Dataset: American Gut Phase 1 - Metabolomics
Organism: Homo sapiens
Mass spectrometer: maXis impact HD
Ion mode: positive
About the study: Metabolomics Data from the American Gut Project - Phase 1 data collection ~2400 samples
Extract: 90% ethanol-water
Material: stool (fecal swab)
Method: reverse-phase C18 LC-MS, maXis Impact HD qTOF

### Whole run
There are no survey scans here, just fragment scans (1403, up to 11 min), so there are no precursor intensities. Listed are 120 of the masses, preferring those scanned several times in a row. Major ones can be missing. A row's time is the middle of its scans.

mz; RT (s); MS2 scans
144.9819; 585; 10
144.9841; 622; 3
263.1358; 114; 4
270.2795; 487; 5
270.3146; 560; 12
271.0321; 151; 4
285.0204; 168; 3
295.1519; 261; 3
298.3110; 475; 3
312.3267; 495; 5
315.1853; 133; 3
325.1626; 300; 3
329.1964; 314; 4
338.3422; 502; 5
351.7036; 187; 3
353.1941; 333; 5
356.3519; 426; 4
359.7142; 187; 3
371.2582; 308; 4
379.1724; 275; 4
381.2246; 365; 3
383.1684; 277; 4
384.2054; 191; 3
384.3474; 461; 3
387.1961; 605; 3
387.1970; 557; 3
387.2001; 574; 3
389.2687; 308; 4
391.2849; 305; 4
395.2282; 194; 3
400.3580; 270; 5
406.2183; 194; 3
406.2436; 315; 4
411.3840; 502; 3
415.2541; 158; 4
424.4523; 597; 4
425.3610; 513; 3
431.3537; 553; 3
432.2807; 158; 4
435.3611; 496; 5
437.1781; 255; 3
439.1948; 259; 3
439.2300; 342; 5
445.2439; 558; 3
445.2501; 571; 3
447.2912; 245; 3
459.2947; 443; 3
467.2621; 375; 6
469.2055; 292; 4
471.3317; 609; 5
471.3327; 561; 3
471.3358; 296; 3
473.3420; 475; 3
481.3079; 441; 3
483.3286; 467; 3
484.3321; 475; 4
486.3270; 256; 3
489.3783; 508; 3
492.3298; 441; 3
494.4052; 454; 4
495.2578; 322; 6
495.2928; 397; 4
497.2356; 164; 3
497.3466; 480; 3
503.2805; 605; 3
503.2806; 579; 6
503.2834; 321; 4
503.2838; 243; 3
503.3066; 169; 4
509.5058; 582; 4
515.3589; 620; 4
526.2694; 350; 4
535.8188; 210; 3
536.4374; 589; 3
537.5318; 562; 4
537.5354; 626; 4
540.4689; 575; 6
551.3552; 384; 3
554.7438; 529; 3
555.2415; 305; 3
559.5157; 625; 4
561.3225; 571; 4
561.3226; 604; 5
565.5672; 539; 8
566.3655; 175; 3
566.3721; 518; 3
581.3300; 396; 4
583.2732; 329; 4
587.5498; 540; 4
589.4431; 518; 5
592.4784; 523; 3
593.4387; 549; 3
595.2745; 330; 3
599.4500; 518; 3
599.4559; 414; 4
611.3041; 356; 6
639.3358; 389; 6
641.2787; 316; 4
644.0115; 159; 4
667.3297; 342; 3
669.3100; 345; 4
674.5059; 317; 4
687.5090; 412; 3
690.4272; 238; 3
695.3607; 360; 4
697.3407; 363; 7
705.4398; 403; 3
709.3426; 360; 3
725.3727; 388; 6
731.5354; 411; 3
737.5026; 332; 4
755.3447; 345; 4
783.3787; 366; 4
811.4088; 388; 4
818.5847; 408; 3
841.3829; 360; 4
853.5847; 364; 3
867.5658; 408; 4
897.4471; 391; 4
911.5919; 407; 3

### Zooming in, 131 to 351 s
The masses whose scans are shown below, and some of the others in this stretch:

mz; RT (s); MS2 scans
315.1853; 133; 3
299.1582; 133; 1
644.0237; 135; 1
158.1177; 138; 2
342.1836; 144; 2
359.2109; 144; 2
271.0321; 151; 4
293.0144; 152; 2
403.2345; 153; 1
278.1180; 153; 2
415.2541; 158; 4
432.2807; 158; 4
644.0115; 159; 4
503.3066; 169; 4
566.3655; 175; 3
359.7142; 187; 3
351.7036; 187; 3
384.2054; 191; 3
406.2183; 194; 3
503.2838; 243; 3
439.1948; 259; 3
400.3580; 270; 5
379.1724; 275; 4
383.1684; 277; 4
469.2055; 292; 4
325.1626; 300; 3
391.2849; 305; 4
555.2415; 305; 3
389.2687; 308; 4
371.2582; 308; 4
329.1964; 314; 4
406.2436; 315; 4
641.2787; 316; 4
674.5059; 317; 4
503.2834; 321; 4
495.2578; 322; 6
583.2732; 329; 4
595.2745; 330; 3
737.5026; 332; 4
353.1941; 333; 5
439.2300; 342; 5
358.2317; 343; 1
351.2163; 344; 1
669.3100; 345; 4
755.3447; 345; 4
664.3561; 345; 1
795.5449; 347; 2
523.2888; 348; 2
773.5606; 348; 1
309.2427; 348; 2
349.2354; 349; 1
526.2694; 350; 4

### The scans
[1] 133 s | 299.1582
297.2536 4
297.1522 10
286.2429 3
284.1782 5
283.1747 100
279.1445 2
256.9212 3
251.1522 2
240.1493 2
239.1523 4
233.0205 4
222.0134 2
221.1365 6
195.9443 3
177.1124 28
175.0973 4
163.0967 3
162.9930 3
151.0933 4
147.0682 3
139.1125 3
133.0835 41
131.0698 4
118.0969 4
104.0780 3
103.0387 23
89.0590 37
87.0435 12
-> By mass alone: 103.0387 C4H7O3+, 89.0590 C4H9O2+, 87.0435 C4H7O2+. Possible markers: 89.0590 (polyethylene glycol unit). No confident formula. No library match.

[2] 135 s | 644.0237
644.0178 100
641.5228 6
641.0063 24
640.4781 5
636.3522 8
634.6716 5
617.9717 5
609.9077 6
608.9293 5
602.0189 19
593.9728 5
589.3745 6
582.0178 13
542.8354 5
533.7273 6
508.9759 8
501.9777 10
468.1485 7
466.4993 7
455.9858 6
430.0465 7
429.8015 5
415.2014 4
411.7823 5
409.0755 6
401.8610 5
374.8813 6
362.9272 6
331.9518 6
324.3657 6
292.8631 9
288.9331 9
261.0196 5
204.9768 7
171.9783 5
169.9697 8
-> Likely inorganic or metal-containing ion. (p = 0.65)

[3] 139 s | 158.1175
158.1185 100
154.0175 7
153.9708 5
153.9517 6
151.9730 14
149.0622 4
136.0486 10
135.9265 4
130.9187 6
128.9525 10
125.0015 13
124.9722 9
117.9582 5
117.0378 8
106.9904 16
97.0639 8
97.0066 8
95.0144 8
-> Tentative composition C8H16NO2+.

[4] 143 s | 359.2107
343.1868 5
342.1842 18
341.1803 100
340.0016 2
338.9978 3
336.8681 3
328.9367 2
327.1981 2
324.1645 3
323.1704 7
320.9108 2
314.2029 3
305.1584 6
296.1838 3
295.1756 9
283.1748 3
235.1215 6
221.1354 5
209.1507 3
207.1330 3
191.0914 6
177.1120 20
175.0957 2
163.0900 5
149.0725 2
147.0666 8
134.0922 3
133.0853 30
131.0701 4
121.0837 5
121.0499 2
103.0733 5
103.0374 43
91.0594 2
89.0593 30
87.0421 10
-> Likely magnesium adduct ion: MgC17H35O4S+. (p = 0.81)

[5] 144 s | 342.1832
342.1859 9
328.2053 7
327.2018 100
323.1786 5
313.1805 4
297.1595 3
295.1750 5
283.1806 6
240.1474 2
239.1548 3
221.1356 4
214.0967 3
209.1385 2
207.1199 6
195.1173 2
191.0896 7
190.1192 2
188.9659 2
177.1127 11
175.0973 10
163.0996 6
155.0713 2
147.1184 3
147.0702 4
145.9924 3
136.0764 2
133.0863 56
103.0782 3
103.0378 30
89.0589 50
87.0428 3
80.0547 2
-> Likely magnesium adduct ion: MgC18H28N3S+. (p = 0.64)

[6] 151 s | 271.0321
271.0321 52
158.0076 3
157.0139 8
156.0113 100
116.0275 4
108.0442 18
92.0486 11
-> C9H10N4O2S2, seen as [M+H]+. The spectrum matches sulfamethizole, Cc1nnc(NS(=O)(=O)c2ccc(N)cc2)s1 (MSI level 2). Class: Benzene and substituted derivatives.
Fragment ions: 271.0321 precursor; 156.0113 C6H6NO2S+ (piece *S(=O)(=O)c1ccc(N)cc1); 116.0275 C3H6N3S+; 108.0442 C6H6NO+; 92.0486 C6H6N+ (piece *c1ccc(N)cc1)

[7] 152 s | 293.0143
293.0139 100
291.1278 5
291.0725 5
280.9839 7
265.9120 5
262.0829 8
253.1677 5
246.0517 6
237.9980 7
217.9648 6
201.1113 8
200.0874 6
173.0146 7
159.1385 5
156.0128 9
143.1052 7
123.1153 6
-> Comes out with scan 6, and together they fit one molecule, C9H10N4O2S2, as [M+H]+ there and [M+Na]+ here. That would make the ion C9H10N4NaO2S2+.

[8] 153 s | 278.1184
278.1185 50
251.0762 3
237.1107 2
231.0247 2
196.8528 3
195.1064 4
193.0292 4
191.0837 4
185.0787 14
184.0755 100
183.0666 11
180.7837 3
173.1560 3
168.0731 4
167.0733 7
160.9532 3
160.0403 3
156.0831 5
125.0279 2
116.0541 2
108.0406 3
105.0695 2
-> Candidate ion formulas, none certain: C18H16NO2+ 0.85. The first would be C18H15NO2 as [M+H]+. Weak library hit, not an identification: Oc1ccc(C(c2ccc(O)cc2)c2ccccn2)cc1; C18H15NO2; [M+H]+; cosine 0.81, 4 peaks.

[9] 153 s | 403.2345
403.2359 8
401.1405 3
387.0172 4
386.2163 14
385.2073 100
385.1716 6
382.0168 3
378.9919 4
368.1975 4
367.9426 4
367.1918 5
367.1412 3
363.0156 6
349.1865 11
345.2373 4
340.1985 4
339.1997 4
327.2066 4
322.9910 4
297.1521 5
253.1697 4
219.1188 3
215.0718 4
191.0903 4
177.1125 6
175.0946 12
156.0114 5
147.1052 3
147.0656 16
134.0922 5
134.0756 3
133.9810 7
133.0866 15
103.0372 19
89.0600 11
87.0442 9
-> Likely magnesium adduct ion: MgC14H36N4O6Na+. (p = 0.73)

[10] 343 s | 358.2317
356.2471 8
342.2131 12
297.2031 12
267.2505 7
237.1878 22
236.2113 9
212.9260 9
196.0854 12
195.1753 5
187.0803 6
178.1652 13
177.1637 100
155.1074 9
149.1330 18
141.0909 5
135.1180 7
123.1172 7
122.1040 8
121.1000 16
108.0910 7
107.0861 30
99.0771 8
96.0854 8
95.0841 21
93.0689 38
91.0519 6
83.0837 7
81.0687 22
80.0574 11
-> By mass alone: 149.1330 C11H17+, 123.1172 C9H15+, 107.0861 C8H11+, 93.0689 C7H9+. No confident formula. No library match.

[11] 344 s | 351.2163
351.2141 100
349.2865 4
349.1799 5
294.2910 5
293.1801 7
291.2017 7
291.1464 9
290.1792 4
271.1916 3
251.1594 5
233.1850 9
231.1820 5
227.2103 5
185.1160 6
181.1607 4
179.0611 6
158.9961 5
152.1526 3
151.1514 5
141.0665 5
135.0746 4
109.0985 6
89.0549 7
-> The ion is C20H31O5+. A better scan would help confirm this.

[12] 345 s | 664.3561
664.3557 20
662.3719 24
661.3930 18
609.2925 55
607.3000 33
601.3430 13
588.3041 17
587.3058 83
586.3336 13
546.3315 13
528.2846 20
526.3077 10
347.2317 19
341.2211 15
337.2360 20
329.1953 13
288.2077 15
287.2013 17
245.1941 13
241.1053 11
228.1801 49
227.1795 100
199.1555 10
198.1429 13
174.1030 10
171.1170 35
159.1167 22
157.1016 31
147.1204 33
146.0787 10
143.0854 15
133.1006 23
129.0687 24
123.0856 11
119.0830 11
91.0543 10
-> Tentative composition C31H54NO14+. This ion alone may not settle the call. (p = 0.73).
Fragment ions: 664.3557 precursor; 587.3058 C29H47O12+ (C2H7NO2 lost); 586.3336 C30H50O11+•; 341.2211 C18H31NO5+•; 337.2360 C20H33O4+; 329.1953 C17H29O6+; 288.2077 C19H28O2+•; 287.2013 C19H27O2+; 241.1053 C12H17O5+; 227.1795 C17H23+; 171.1170 C13H15+; 159.1167 C12H15+; 157.1016 C12H13+; 143.0854 C11H11+; 133.1006 C10H13+; 129.0687 C10H9+; 91.0543 C7H7+

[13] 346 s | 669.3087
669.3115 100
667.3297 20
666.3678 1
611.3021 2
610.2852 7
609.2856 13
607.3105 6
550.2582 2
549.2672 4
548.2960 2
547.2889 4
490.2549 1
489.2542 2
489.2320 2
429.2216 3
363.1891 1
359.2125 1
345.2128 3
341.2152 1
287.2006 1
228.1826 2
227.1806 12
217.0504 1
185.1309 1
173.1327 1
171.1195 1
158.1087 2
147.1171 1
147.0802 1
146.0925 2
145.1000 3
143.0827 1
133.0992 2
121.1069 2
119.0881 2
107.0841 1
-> Tentative composition C31H50NaO14+.

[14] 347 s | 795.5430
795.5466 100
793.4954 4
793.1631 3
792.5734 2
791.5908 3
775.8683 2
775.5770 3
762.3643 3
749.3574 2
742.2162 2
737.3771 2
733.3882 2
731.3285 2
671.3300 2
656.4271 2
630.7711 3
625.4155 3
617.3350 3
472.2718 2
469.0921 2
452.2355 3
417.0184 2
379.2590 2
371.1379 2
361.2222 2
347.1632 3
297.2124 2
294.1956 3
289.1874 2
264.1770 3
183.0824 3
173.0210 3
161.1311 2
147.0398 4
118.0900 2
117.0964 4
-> Tentative composition C39H80NaO14+. This ion alone may not settle the call.

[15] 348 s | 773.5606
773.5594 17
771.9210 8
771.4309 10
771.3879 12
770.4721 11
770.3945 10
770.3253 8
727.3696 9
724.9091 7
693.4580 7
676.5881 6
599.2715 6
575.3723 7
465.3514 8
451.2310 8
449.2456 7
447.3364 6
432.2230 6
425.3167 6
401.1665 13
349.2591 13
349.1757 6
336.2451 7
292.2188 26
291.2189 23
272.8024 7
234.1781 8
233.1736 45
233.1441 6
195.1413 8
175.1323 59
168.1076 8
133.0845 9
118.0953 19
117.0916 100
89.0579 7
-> Likely CC(O)COC(C)COC(C)COC(C)COC(C)COC(C)COC(C)COC(C)COC(C)COC(C)COC(C)COC(C)COC(C)CO (C39H80O14, [M+H]+). (p = 0.72). Class: Organooxygen compounds.
Fragment ions: 773.5594 precursor; 401.1665 C15H29O12+; 349.2591 C18H37O6+; 292.2188 C22H28+•; 233.1736 C12H25O4+; 175.1323 C9H19O3+; 117.0916 C6H13O2+
Possible structures for C39H80O14 [M+H]+ (probability): 72% CC(O)COC(C)COC(C)COC(C)COC(C)COC(C)COC(C)COC(C)COC(C)COC(C)COC(C)COC(C)COC(C)CO; 28% not listed

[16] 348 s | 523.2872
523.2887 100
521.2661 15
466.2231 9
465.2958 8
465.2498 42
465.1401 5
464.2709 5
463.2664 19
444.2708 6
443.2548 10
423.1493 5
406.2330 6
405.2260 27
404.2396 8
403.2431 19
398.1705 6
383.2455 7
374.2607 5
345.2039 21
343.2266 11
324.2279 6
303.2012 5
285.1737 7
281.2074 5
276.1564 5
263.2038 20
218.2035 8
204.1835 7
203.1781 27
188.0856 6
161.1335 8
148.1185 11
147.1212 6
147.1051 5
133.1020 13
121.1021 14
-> Tentative composition C26H44NaO9+. A better scan would help confirm this.

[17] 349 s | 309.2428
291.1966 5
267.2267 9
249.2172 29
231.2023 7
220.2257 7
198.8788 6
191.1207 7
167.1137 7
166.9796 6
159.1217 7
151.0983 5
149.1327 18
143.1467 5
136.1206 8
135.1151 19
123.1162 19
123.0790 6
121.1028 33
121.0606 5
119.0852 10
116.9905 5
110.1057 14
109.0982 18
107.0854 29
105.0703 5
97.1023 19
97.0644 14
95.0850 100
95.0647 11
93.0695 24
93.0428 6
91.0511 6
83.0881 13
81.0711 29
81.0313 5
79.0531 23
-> The ion is C19H33O3+. A better scan would help confirm this. (p = 0.98).
Fragment ions: 149.1327 C11H17+; 123.1162 C9H15+; 119.0852 C9H11+; 107.0854 C8H11+; 105.0703 C8H9+; 97.0644 C6H9O+; 95.0850 C7H11+; 93.0695 C7H9+; 79.0531 C6H7+

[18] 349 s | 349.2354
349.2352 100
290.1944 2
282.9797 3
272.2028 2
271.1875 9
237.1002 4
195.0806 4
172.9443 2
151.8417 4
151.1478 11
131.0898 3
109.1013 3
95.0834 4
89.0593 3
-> Tentative composition C21H33O4+. A better scan would help confirm this.

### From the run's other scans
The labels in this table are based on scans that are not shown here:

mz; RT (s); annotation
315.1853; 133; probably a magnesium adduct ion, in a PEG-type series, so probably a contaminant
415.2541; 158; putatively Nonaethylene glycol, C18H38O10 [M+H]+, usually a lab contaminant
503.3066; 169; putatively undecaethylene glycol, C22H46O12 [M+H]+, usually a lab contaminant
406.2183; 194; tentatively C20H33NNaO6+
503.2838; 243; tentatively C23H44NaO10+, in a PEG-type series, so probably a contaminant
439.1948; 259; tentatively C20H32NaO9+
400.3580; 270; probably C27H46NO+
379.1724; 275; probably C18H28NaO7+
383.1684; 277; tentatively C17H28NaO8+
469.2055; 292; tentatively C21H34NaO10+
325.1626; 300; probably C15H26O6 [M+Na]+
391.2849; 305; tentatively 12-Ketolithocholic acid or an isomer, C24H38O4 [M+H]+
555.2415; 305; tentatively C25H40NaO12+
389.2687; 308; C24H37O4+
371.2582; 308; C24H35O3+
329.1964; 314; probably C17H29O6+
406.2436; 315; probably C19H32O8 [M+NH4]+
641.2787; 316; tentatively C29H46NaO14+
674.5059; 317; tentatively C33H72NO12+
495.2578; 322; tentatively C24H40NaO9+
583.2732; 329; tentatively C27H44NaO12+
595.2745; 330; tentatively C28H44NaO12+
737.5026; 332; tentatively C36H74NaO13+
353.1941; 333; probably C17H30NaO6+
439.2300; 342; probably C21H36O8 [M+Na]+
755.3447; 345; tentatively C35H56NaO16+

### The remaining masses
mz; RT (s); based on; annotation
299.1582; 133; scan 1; unlabelled
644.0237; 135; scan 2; probably an inorganic or metal-containing ion
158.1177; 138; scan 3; tentatively C8H16NO2+
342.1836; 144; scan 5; probably a magnesium adduct ion
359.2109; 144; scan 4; probably a magnesium adduct ion, in a PEG-type series, so probably a contaminant
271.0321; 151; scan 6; putatively sulfamethizole, C9H10N4O2S2 [M+H]+, often an added standard
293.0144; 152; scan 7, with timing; probably [M+Na]+ of the molecule that gives 271.0321 (putatively sulfamethizole), often an added standard
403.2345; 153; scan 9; probably a magnesium adduct ion, in a PEG-type series, so probably a contaminant
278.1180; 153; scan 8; unlabelled
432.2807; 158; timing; probably [M+NH4]+ of the molecule that gives 415.2541 (putatively Nonaethylene glycol), usually a lab contaminant
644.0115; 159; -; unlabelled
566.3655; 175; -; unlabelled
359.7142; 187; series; likely a PEG-type polymer or detergent, in a series 44.026 Da apart in neutral mass
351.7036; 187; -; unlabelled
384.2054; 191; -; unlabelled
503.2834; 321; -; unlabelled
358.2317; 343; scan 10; unlabelled
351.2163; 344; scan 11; probably C20H31O5+
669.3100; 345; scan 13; tentatively C31H50NaO14+
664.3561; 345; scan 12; tentatively C31H54NO14+
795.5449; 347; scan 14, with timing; probably [M+Na]+ of the molecule that gives 773.5606 (C39H80O14), usually a lab contaminant
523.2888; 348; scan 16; tentatively C26H44NaO9+
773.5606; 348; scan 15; likely CC(O)COC(C)COC(C)COC(C)COC(C)COC(C)COC(C)COC(C)COC(C)COC(C)COC(C)COC(C)COC(C)CO, C39H80O14 [M+H]+, usually a lab contaminant
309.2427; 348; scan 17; probably C19H33O3+
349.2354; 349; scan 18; tentatively C21H33O4+
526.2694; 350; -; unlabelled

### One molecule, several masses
- At 151 s, 2 masses probably come from one molecule, putatively sulfamethizole (C9H10N4O2S2), often an added standard: 271.0321 [M+H]+ and 293.0144 [M+Na]+.
- At 158 s, 2 masses probably come from one molecule, putatively Nonaethylene glycol (C18H38O10), usually a lab contaminant: 415.2541 [M+H]+ and 432.2807 [M+NH4]+.
- At 348 s, 2 masses probably come from one molecule, likely CC(O)COC(C)COC(C)COC(C)COC(C)COC(C)COC(C)COC(C)COC(C)COC(C)COC(C)COC(C)COC(C)CO (C39H80O14), usually a lab contaminant: 773.5606 [M+H]+ and 795.5449 [M+Na]+.